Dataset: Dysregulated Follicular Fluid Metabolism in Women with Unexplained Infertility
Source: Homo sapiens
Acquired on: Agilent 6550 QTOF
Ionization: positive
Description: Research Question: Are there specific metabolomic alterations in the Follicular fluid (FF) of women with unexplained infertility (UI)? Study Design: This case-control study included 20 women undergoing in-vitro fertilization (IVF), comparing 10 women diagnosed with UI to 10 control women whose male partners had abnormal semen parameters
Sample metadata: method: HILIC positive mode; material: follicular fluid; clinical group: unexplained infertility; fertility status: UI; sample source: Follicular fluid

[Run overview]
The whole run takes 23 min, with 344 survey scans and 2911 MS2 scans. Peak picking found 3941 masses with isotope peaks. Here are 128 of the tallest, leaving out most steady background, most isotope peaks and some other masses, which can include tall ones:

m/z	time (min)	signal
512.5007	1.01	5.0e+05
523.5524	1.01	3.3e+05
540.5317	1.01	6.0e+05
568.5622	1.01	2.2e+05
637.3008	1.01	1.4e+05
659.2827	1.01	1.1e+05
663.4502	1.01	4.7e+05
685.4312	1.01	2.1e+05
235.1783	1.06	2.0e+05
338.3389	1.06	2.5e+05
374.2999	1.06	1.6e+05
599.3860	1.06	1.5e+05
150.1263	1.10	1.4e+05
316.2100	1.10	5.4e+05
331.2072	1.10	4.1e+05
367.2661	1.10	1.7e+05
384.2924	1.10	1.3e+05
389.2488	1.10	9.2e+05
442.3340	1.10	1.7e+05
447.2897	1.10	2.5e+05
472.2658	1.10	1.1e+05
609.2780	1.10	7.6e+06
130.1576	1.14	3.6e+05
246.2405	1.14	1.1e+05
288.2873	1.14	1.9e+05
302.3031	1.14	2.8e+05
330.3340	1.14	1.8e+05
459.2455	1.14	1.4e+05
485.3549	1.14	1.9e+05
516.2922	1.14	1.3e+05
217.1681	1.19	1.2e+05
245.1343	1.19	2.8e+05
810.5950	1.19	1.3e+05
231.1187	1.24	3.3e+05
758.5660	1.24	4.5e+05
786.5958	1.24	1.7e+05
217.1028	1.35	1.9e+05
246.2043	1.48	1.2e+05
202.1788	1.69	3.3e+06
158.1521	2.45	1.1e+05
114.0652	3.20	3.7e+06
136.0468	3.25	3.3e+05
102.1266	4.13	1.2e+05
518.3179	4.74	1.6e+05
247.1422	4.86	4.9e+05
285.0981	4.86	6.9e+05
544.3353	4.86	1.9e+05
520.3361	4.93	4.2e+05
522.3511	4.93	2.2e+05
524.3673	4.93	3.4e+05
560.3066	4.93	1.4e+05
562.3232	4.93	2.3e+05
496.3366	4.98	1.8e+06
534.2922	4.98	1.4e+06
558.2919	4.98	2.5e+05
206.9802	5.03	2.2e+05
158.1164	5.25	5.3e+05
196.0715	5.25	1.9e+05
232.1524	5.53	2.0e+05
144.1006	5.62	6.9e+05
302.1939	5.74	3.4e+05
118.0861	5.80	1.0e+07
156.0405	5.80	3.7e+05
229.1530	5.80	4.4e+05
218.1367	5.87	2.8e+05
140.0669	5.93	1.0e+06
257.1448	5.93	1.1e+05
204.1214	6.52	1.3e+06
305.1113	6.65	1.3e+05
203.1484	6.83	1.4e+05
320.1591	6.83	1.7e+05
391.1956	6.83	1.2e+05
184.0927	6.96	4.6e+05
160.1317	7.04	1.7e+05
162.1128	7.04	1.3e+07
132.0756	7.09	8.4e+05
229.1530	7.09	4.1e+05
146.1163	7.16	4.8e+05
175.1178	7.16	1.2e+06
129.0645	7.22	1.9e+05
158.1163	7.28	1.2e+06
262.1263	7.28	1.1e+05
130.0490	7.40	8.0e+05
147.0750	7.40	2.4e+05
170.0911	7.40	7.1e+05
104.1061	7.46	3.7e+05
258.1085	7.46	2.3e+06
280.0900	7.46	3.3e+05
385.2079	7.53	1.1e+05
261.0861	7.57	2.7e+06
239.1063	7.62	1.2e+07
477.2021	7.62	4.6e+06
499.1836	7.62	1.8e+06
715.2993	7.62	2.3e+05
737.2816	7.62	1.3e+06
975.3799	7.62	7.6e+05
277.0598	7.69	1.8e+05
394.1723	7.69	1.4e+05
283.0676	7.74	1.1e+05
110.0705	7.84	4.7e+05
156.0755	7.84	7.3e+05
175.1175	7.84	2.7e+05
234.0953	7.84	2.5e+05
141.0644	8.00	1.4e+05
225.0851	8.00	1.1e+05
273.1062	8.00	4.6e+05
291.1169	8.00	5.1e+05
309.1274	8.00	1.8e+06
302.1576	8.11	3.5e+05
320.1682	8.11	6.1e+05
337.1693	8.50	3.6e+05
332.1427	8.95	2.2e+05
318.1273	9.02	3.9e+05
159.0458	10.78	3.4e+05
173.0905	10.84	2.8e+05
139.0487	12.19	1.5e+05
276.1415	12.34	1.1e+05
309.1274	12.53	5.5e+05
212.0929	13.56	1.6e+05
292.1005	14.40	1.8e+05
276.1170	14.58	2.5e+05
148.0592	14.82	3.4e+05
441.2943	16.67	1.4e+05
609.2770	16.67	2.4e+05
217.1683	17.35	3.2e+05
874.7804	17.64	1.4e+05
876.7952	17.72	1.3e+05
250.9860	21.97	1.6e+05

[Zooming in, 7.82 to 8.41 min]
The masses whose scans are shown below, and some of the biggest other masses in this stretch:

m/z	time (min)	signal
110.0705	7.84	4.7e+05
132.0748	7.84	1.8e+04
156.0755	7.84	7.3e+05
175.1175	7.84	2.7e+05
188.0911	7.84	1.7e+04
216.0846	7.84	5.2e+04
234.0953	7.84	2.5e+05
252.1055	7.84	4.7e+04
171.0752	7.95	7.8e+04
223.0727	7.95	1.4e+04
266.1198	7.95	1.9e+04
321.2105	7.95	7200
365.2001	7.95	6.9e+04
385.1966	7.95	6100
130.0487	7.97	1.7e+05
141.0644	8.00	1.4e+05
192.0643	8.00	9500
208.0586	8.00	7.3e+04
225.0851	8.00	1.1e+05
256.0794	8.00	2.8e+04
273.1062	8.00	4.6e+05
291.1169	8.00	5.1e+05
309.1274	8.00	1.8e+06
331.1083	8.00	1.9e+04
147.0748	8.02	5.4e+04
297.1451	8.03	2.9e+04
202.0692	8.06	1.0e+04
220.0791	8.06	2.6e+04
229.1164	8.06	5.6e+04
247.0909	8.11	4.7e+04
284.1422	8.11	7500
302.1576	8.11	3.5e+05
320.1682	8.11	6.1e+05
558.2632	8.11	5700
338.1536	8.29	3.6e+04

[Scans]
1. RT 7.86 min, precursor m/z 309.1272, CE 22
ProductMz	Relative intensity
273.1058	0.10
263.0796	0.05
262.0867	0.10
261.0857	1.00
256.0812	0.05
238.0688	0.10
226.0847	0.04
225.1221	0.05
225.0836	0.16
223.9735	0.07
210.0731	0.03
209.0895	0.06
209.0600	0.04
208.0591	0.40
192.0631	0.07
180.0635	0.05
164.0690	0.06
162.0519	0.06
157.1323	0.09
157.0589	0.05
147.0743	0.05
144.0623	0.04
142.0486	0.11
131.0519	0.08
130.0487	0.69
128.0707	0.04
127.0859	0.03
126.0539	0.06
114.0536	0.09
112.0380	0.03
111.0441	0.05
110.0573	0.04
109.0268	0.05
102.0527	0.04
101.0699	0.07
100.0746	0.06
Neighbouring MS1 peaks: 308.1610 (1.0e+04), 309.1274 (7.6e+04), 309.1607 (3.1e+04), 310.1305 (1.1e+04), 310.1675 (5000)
Ion formula C11H21N2O8+; adduct and structure open. Likely class: Carboxylic acids and derivatives.
Peak assignments: 273.1058 = C11H17N2O6+ (2 H2O lost) | 238.0688 = C11H12NO5+ | 209.0895 = C10H13N2O3+ | 208.0591 = C10H10NO4+ | 192.0631 = C10H10NO3+ | 180.0635 = C9H10NO3+ | 164.0690 = C9H10NO2+ | 157.1323 = C8H17N2O+ | 157.0589 = C6H9N2O3+ | 147.0743 = C5H11N2O3+ | 142.0486 = C6H8NO3+ | 130.0487 = C5H8NO3+ | 126.0539 = C6H8NO2+ | 114.0536 = C5H8NO2+ | 111.0441 = C6H7O2+ | 109.0268 = C6H5O2+ | 101.0699 = C4H9N2O+ | 100.0746 = C5H10NO+

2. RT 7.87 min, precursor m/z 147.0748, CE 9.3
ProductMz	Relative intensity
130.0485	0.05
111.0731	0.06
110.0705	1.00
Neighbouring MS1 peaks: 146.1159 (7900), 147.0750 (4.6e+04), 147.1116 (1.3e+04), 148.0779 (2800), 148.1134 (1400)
Tentative composition C5H11N2O3+. Another ion of the same compound would help confirm this. Much of the strong signal is not assigned to this ion.

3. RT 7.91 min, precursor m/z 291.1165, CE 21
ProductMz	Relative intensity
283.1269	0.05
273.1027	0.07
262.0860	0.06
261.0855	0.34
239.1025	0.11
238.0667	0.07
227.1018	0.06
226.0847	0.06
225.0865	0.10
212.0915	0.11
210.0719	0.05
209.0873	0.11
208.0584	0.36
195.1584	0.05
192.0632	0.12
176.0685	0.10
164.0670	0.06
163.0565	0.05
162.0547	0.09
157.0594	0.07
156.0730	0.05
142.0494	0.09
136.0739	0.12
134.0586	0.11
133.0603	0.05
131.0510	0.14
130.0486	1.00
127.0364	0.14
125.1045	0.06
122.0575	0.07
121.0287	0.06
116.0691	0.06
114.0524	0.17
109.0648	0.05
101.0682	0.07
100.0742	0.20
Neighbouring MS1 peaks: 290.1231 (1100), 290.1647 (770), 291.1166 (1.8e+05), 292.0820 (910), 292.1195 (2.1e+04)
C11H19N2O7+; most likely C11H20N2O8 as [M+H-H2O]+. No structure assigned. Another ion of the same compound would help confirm this.
Peak assignments: 227.1018 = C10H15N2O4+ (CH2O2 + H2O lost) | 225.0865 = C10H13N2O4+ | 208.0584 = C10H10NO4+ | 192.0632 = C10H10NO3+ | 176.0685 = C10H10NO2+ | 157.0594 = C6H9N2O3+ | 142.0494 = C6H8NO3+ | 136.0739 = C8H10NO+ | 134.0586 = C8H8NO+ | 133.0603 = C4H9N2O3+ | 130.0486 = C5H8NO3+ | 116.0691 = C5H10NO2+ | 109.0648 = C7H9O+ | 100.0742 = C5H10NO+

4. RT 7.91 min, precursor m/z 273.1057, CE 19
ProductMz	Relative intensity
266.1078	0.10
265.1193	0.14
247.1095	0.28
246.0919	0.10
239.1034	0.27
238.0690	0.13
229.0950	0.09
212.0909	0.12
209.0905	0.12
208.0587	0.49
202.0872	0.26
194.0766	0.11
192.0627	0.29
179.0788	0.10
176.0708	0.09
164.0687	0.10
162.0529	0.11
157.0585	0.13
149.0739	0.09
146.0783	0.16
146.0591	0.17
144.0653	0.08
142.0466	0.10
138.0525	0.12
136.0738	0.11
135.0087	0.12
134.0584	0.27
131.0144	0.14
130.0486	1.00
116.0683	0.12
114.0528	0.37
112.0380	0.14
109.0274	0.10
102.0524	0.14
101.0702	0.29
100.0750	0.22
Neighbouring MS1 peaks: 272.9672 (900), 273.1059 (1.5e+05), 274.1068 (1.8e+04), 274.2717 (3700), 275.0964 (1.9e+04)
Elutes with scan 3, and together they fit one molecule, C11H20N2O8, as [M+H-H2O]+ there and [M+H-2H2O]+ here. So this ion is probably C11H17N2O6+.
Peak assignments: 238.0690 = C11H12NO5+ (H2O + NH3 lost) | 212.0909 = C10H14NO4+ (CH3NO2 lost) | 209.0905 = C10H13N2O3+ (CH2O2 + H2O lost) | 208.0587 = C10H10NO4+ | 164.0687 = C9H10NO2+ | 162.0529 = C9H8NO2+ | 146.0591 = C9H8NO+ | 144.0653 = C6H10NO3+ | 136.0738 = C8H10NO+ | 134.0584 = C8H8NO+ | 130.0486 = C5H8NO3+ | 112.0380 = C5H6NO2+ | 109.0274 = C6H5O2+ | 101.0702 = C4H9N2O+ | 100.0750 = C5H10NO+

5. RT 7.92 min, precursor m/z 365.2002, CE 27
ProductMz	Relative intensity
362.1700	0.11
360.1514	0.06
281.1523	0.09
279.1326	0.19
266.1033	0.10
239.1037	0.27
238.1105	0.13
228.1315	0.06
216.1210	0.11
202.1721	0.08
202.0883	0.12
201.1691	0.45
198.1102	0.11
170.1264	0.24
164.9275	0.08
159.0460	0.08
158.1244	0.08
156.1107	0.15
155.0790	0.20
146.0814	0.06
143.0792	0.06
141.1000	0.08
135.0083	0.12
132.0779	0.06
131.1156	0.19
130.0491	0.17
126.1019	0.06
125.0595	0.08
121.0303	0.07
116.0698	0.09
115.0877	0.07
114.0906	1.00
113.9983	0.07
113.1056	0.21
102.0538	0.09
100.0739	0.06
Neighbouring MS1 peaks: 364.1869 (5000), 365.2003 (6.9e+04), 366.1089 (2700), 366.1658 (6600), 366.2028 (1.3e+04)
By mass alone: 130.0491 C5H8NO3+, 125.0595 C7H9O2+, 116.0698 C5H10NO2+, 114.0906 C6H12NO+, 113.1056 C6H13N2+, 102.0538 C4H8NO2+. Formula: undetermined. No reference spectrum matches.

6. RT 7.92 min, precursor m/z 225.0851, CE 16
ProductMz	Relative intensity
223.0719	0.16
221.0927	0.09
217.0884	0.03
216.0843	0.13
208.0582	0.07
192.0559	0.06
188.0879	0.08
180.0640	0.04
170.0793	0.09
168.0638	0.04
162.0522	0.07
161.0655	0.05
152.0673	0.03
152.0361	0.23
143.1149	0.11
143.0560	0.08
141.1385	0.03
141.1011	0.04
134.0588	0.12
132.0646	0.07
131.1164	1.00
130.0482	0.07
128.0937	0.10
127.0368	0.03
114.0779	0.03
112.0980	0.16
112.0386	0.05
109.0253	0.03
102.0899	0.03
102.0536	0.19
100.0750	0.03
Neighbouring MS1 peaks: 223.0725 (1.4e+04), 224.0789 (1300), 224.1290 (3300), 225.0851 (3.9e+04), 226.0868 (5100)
Elutes with scan 1, which has this ion among its fragments, so it may be a piece formed before the scan. Without that clue: Tentative composition C10H13N2O4+. This scan alone may not settle the call. Much of the strong signal is not assigned to this ion.

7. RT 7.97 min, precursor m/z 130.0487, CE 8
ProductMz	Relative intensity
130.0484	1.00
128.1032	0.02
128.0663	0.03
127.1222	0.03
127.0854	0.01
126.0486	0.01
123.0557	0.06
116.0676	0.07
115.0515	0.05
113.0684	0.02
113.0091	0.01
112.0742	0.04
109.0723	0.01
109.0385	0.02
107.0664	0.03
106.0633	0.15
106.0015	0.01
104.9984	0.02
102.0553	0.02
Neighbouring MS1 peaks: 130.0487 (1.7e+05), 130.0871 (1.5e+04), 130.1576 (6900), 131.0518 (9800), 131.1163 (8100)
Ion formula C5H8NO3+; adduct and structure open. May be an in-source fragment.

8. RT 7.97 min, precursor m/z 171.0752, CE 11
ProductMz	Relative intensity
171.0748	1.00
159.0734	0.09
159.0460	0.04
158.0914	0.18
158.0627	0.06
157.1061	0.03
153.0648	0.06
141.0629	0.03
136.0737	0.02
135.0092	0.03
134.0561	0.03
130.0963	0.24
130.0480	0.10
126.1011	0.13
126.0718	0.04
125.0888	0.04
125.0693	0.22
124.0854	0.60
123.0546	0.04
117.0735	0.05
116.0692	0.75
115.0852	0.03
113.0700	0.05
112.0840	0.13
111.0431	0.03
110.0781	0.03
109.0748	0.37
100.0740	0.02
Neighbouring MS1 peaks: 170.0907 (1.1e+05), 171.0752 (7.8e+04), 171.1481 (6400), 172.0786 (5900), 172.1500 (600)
Ion formula C7H11N2O3+; adduct and structure open.
Peak assignments: 171.0748 = precursor | 153.0648 = C7H9N2O2+ (H2O lost) | 130.0480 = C5H8NO3+ (C2H3N lost) | 125.0693 = C6H9N2O+ (CH2O2 lost) | 123.0546 = C6H7N2O+ (CH4O2 lost) | 116.0692 = C5H10NO2+ (C2HNO lost) | 115.0852 = C5H11N2O+ (C2O2 lost) | 113.0700 = C5H9N2O+ (C2H2O2 lost) | 109.0748 = C6H9N2+ (CH2O3 lost)

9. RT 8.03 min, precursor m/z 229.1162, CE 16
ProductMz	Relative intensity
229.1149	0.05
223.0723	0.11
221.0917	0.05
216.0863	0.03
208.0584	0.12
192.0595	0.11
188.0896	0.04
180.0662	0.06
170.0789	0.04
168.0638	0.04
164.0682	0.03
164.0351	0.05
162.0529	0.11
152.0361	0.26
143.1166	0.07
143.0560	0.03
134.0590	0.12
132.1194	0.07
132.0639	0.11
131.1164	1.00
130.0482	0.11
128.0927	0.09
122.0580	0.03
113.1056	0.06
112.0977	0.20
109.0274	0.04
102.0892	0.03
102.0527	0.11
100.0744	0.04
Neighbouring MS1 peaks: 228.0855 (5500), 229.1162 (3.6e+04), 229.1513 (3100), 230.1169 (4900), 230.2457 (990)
By mass alone: 132.0639 C5H10NO3+, 130.0482 C5H8NO3+, 113.1056 C6H13N2+. Tentative formulas, best first: C10H17N2O4+, score 0.37. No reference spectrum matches.

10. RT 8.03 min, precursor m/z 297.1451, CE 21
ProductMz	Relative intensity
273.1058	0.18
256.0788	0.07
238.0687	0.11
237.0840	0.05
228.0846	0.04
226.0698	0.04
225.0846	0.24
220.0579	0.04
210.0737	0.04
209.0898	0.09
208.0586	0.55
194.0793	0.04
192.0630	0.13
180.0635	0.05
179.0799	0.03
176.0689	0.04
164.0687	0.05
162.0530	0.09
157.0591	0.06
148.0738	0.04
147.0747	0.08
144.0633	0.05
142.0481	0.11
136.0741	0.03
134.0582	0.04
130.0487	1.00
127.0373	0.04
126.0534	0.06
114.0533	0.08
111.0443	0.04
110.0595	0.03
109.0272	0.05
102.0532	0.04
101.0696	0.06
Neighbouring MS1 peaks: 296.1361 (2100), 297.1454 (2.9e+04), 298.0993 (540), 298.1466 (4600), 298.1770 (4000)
By mass alone: 147.0747 C5H11N2O3+, 130.0487 C5H8NO3+, 101.0696 C4H9N2O+. Formula: undetermined. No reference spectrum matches.

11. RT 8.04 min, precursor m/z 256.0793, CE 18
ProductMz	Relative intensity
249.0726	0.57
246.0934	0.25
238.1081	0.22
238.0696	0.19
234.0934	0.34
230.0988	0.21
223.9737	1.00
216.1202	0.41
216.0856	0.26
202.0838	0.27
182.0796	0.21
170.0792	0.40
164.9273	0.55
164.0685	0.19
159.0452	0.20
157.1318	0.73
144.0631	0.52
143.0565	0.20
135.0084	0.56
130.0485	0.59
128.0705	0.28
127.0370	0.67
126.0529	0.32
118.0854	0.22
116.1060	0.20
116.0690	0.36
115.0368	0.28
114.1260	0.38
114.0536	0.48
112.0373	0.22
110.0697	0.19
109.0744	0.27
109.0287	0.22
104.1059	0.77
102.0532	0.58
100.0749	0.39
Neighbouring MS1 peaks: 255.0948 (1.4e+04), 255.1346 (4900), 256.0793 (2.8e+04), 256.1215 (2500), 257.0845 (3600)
Tentative composition C11H14NO6+.

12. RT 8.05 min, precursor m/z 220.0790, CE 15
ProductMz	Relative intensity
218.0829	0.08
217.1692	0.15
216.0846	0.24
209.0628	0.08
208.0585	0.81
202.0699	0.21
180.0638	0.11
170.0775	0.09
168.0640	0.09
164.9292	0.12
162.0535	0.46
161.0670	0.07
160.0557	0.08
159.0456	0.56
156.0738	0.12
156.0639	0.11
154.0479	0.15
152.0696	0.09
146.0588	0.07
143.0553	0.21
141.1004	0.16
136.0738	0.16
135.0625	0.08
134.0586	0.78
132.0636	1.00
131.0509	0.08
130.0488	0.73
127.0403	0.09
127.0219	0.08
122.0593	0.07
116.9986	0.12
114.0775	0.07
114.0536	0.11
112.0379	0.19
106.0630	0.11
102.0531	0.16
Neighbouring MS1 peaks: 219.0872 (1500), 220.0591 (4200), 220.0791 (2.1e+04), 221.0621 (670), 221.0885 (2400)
Losses from the precursor: CH2O2 + H2O to 156.0639. By mass alone: 152.0696 C8H10NO2+, 132.0636 C5H10NO3+, 130.0488 C5H8NO3+, 122.0593 C7H8NO+, 114.0536 C5H8NO2+, 112.0379 C5H6NO2+. Formula: undetermined. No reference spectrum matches.

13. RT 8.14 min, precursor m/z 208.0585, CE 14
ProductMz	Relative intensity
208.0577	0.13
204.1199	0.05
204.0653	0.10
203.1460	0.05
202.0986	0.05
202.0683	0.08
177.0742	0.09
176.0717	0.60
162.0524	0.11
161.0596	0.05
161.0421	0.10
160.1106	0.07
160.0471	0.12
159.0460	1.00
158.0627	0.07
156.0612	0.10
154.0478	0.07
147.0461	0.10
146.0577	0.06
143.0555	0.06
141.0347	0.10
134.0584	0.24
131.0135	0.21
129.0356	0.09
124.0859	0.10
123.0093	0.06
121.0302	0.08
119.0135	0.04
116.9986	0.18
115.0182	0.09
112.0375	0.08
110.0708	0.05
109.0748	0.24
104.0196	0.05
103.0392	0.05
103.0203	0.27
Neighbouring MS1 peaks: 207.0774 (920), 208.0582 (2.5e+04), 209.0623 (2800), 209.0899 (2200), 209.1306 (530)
This mass peaks at the same time as that of scan 3, whose fragments include this mass, so it may be a piece formed before the scan. From this scan alone: Tentative composition C10H10NO4+. May be an in-source fragment. Much of the strong signal is not assigned to this ion.

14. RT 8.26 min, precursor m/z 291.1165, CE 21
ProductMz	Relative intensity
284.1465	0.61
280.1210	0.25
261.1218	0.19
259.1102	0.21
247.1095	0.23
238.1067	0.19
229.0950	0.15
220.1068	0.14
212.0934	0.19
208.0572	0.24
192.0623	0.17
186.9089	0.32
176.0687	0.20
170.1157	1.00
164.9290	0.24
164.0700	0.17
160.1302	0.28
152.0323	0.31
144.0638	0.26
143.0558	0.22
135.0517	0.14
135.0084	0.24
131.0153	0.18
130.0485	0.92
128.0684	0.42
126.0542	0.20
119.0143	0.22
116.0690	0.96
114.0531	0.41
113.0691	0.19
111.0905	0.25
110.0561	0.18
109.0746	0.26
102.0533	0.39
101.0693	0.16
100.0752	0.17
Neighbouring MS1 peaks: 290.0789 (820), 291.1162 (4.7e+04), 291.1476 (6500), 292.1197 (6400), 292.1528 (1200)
Tentative composition C11H19N2O7+. This scan alone may not settle the call.
Peak assignments: 176.0687 = C10H10NO2+ | 170.1157 = C9H16NO2+ | 164.0700 = C9H10NO2+ | 152.0323 = C7H6NO3+ | 144.0638 = C6H10NO3+ | 130.0485 = C5H8NO3+ | 126.0542 = C6H8NO2+ | 116.0690 = C5H10NO2+ | 114.0531 = C5H8NO2+ | 113.0691 = C5H9N2O+ | 111.0905 = C6H11N2+ | 109.0746 = C6H9N2+ | 102.0533 = C4H8NO2+ | 101.0693 = C4H9N2O+ | 100.0752 = C5H10NO+

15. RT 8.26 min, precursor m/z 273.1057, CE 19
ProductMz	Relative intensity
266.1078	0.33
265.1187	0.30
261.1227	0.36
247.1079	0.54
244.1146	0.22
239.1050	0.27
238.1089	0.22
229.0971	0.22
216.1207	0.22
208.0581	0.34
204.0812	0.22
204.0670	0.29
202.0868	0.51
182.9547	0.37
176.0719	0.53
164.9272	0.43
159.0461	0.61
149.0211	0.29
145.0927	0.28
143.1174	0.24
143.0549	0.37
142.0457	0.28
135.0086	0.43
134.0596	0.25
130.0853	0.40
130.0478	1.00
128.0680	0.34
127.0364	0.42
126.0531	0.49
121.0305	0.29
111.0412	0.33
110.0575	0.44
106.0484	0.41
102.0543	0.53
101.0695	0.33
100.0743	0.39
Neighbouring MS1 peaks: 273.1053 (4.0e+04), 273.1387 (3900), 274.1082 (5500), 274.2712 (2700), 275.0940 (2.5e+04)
This mass peaks at the same time as that of scan 3, and the two masses fit one molecule, C11H20N2O8, as [M+H-H2O]+ there and [M+H-2H2O]+ here. The ion is then C11H17N2O6+.

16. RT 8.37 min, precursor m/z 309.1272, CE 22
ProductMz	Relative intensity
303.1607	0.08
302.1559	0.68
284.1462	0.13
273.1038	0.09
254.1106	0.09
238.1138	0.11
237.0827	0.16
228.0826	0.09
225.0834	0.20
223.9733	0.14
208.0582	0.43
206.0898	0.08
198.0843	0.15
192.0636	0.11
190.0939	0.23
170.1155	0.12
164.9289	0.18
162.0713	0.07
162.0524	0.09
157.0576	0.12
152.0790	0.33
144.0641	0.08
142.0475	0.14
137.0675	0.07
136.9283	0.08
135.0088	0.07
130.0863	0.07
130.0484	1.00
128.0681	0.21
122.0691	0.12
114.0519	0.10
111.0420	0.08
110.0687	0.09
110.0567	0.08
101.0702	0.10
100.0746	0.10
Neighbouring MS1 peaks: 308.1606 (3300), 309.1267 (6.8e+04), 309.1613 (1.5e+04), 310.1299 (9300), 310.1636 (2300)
[M+H]+ of C11H20N2O8; a weak lead is NC(=O)CCC(NCC(=O)C(O)C(O)C(O)CO)C(=O)O or something close to it. This scan alone may not settle the call.
Peak assignments: 208.0582 = C10H10NO4+ | 192.0636 = C10H10NO3+ | 170.1155 = C9H16NO2+ | 144.0641 = C6H10NO3+ | 130.0484 = C5H8NO3+ | 101.0702 = C4H9N2O+ | 100.0746 = C5H10NO+
Possible structures for C11H20N2O8 [M+H]+ (probability): NC(=O)CCC(NCC(=O)C(O)C(O)C(O)CO)C(=O)O (0.28) | other (0.72)

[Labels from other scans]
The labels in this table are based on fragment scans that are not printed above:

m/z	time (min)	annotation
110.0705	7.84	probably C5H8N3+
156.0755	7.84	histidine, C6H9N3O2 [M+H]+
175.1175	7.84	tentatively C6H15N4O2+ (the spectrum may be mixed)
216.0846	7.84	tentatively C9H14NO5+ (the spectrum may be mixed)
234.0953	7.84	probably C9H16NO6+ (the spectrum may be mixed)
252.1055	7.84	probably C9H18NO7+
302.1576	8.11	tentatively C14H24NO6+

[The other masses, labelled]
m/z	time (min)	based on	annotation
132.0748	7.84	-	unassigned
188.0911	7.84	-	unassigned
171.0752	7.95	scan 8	C7H11N2O3+
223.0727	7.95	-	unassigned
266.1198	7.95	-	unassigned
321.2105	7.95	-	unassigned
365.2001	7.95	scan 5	unassigned
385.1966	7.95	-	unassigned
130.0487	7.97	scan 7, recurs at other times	probably C5H8NO3+ (perhaps background, or a peak's tail)
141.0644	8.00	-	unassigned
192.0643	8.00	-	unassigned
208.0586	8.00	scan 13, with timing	C10H10NO4+, probably an in-source fragment of the molecule that gives 309.1274 (tentatively NC(=O)CCC(NCC(=O)C(O)C(O)C(O)CO)C(=O)O or an isomer)
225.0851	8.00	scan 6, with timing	C10H13N2O4+, probably an in-source fragment of the molecule that gives 309.1274 (tentatively NC(=O)CCC(NCC(=O)C(O)C(O)C(O)CO)C(=O)O or an isomer)
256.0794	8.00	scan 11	tentatively C11H14NO6+
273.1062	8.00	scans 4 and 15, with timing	C11H17N2O6+, probably an in-source fragment of the molecule that gives 309.1274 (tentatively NC(=O)CCC(NCC(=O)C(O)C(O)C(O)CO)C(=O)O or an isomer)
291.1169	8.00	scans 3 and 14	probably C11H20N2O8 [M+H-H2O]+
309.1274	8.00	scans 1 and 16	tentatively NC(=O)CCC(NCC(=O)C(O)C(O)C(O)CO)C(=O)O or an isomer, C11H20N2O8 [M+H]+
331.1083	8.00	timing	probably [M+Na]+ of the molecule that gives 309.1274 (tentatively NC(=O)CCC(NCC(=O)C(O)C(O)C(O)CO)C(=O)O or an isomer)
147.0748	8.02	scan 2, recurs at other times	tentatively C5H11N2O3+ (the spectrum may be mixed) (perhaps background, or a peak's tail)
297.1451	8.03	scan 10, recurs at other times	unassigned (perhaps background, or a peak's tail)
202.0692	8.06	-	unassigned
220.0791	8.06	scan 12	unassigned
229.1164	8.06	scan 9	unassigned
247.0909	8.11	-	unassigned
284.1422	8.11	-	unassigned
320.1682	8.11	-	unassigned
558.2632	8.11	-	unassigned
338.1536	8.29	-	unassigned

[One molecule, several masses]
- At 8.00 min, 5 masses probably come from one molecule, tentatively NC(=O)CCC(NCC(=O)C(O)C(O)C(O)CO)C(=O)O or an isomer (C11H20N2O8): 309.1274 [M+H]+, 331.1083 [M+Na]+, 208.0586 fragment, 225.0851 fragment and 273.1062 fragment.